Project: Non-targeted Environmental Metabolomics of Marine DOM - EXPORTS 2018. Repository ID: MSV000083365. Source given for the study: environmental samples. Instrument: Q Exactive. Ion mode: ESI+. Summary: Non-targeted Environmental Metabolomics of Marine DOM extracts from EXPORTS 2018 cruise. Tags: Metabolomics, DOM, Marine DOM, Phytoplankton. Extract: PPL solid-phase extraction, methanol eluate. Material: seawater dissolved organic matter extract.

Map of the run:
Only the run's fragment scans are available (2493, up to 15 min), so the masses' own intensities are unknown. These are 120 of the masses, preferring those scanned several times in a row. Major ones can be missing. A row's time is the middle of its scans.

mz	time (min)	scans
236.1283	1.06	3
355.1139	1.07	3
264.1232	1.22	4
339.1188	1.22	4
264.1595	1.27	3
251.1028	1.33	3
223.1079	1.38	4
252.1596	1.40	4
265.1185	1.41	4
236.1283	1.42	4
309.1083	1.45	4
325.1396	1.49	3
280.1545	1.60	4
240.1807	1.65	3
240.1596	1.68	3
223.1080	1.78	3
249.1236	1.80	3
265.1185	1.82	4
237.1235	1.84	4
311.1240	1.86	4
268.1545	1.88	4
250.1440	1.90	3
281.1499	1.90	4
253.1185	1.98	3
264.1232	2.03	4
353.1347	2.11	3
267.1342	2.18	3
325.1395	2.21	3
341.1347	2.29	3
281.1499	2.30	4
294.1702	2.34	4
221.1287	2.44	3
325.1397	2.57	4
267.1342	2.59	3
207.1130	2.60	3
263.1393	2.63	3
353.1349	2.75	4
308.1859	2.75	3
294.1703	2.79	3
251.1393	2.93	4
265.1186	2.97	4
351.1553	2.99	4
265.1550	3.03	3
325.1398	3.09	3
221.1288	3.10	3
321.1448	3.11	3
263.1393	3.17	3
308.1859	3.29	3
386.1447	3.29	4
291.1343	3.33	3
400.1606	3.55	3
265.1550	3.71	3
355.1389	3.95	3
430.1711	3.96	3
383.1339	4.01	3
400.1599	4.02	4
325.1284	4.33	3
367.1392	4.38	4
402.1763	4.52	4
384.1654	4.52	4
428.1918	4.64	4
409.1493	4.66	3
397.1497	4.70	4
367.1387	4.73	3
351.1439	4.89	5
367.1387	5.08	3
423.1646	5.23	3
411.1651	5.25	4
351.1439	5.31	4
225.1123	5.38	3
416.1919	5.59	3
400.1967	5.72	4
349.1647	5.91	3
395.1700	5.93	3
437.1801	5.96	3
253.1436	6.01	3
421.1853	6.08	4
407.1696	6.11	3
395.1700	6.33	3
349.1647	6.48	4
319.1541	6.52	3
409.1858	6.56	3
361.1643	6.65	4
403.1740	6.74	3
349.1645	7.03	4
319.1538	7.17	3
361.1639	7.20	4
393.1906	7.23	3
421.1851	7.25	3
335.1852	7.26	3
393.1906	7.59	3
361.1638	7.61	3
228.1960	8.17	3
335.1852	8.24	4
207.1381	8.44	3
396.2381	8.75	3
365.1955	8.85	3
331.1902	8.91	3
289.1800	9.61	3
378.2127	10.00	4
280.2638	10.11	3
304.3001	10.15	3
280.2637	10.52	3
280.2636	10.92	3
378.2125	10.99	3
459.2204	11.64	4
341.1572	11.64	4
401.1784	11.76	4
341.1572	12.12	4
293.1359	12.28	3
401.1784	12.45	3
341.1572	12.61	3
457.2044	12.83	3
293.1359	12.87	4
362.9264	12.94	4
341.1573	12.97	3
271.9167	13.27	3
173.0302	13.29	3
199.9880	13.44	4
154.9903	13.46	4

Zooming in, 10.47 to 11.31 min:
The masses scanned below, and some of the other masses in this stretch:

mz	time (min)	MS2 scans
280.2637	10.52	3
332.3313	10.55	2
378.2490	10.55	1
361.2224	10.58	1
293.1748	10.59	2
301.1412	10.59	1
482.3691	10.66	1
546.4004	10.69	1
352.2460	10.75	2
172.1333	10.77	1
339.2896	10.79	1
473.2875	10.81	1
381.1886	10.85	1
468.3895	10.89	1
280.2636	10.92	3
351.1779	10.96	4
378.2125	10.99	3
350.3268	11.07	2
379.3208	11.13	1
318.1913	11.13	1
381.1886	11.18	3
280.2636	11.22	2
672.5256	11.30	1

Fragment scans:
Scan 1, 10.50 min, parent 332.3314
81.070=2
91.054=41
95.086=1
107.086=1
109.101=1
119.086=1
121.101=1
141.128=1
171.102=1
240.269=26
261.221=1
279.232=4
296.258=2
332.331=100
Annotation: Benzyl-dimethyl-tetradecylammonium, CCCCCCCCCCCCCC[N+](C)(C)Cc1ccccc1 or a close isomer (C23H42N, [M]+).
Annotated peaks:
91.054 C7H7+
240.269 C16H34N+ (C7H8 lost)
332.331 precursor

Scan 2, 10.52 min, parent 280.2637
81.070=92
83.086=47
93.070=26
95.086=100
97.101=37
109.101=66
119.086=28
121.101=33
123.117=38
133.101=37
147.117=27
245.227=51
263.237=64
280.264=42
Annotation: Ion formula C18H34NO+; adduct and structure open.
Annotated peaks:
81.070 C6H9+
83.086 C6H11+
93.070 C7H9+
95.086 C7H11+
97.101 C7H13+
109.101 C8H13+
119.086 C9H11+
121.101 C9H13+
123.117 C9H15+
133.101 C10H13+
147.117 C11H15+
245.227 C18H29+ (H2O + NH3 lost)
263.237 C18H31O+ (NH3 lost)
280.264 precursor

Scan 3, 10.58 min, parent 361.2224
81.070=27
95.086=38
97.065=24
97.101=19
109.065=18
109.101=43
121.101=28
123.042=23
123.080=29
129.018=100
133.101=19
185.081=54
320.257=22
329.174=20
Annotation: Best ion formula, uncertain: C18H33O7+.
Annotated peaks:
81.070 C6H9+
95.086 C7H11+
97.065 C6H9O+
97.101 C7H13+
109.065 C7H9O+
109.101 C8H13+
121.101 C9H13+
129.018 C5H5O4+
133.101 C10H13+
185.081 C9H13O4+

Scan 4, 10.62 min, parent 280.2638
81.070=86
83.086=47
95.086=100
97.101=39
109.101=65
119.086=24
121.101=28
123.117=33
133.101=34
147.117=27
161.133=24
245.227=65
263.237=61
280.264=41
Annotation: Ion formula C18H34NO+; adduct and structure open.
Annotated peaks:
81.070 C6H9+
83.086 C6H11+
95.086 C7H11+
97.101 C7H13+
109.101 C8H13+
119.086 C9H11+
121.101 C9H13+
123.117 C9H15+
133.101 C10H13+
147.117 C11H15+
245.227 C18H29+ (H2O + NH3 lost)
263.237 C18H31O+ (NH3 lost)
280.264 precursor

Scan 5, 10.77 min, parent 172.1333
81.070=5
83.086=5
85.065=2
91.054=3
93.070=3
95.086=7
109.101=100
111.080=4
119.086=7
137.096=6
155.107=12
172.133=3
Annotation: C9H18NO2+; most likely C9H14O2 as [M+NH4]+. No structure assigned.
Annotated peaks:
81.070 C6H9+ (C3H9NO2 lost)
83.086 C6H11+ (C3H7NO2 lost)
95.086 C7H11+ (C2H7NO2 lost)
109.101 C8H13+ (CH5NO2 lost)
119.086 C9H11+ (2 H2O + NH3 lost)
137.096 C9H13O+ (H2O + NH3 lost)
155.107 C9H15O2+ (NH3 lost)
172.133 precursor

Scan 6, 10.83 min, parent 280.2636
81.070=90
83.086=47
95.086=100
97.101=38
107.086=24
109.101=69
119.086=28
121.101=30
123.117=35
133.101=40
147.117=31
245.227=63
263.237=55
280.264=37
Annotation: Ion formula C18H34NO+; adduct and structure open.
Annotated peaks:
81.070 C6H9+
83.086 C6H11+
95.086 C7H11+
97.101 C7H13+
107.086 C8H11+
109.101 C8H13+
119.086 C9H11+
121.101 C9H13+
123.117 C9H15+
133.101 C10H13+
147.117 C11H15+
245.227 C18H29+ (H2O + NH3 lost)
263.237 C18H31O+ (NH3 lost)
280.264 precursor

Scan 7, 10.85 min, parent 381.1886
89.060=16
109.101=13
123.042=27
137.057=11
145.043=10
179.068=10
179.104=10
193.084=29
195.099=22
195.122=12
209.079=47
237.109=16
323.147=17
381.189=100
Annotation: C18H30NaO7+; most likely C18H30O7 as [M+Na]+. No structure assigned.
Annotated peaks:
89.060 C4H9O2+
109.101 C8H13+
123.042 C5H8NaO2+
137.057 C6H10NaO2+
179.068 C8H12NaO3+
179.104 C9H16NaO2+
193.084 C9H14NaO3+
195.099 C9H16NaO3+
195.122 C8H19O5+
209.079 C9H14NaO4+
237.109 C11H18NaO4+
323.147 C15H24NaO6+ (C3H6O lost)
381.189 precursor

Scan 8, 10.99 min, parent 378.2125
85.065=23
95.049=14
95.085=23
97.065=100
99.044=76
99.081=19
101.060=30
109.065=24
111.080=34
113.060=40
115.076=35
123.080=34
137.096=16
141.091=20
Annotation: Best ion formula, uncertain: C17H32NO8+.
Annotated peaks:
85.065 C5H9O+
95.049 C6H7O+
95.085 C7H11+
97.065 C6H9O+
99.044 C5H7O2+
99.081 C6H11O+
101.060 C5H9O2+
109.065 C7H9O+
111.080 C7H11O+
113.060 C6H9O2+
115.076 C6H11O2+
137.096 C9H13O+
141.091 C8H13O2+

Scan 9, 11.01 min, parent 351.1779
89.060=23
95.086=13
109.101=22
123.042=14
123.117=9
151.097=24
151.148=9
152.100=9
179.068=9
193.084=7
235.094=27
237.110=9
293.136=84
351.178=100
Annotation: C17H28NaO6+; most likely C17H28O6 as [M+Na]+. No structure assigned.
Annotated peaks:
89.060 C4H9O2+
95.086 C7H11+
109.101 C8H13+
123.042 C5H8NaO2+
123.117 C9H15+
151.097 C6H15O4+
151.148 C11H19+
179.068 C8H12NaO3+
193.084 C9H14NaO3+
235.094 C11H16NaO4+
237.110 C11H18NaO4+
293.136 C14H22NaO5+ (C3H6O lost)
351.178 precursor

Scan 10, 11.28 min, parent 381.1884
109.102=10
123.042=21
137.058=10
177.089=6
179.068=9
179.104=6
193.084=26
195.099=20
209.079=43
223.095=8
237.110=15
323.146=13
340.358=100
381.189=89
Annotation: C18H30NaO7+; most likely C18H30O7 as [M+Na]+. No structure assigned.
Annotated peaks:
109.102 C8H13+
123.042 C5H8NaO2+
137.058 C6H10NaO2+
177.089 C9H14NaO2+
179.068 C8H12NaO3+
179.104 C9H16NaO2+
193.084 C9H14NaO3+
195.099 C9H16NaO3+
209.079 C9H14NaO4+
223.095 C10H16NaO4+
237.110 C11H18NaO4+
323.146 C15H24NaO6+ (C3H6O lost)
381.189 precursor

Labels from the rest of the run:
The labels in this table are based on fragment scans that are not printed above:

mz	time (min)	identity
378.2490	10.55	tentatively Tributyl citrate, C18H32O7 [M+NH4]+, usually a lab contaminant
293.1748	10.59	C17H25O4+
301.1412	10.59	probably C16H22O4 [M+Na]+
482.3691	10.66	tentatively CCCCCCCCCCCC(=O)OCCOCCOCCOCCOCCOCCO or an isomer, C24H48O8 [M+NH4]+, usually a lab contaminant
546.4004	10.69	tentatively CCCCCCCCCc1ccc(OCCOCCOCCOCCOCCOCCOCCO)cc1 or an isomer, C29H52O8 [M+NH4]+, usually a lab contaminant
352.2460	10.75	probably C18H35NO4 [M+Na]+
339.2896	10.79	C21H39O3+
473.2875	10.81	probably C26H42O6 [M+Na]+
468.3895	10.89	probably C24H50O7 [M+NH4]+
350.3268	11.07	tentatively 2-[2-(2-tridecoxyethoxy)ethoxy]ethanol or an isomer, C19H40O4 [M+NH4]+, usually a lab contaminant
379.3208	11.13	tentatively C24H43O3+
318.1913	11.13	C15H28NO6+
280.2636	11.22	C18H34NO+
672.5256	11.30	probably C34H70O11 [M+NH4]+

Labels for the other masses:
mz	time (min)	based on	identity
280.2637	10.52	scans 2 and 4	C18H34NO+
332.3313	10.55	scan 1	Benzyl-dimethyl-tetradecylammonium or an isomer, C23H42N [M]+, usually a lab contaminant
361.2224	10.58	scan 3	tentatively C18H33O7+
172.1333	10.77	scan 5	probably C9H14O2 [M+NH4]+
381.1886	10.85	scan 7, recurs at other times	probably C18H30O7 [M+Na]+ (perhaps background, or a peak's tail)
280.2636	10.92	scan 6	C18H34NO+
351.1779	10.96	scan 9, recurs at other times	probably C17H28O6 [M+Na]+ (perhaps background, or a peak's tail)
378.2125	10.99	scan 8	tentatively C17H32NO8+
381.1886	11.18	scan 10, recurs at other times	probably C18H30O7 [M+Na]+ (perhaps background, or a peak's tail)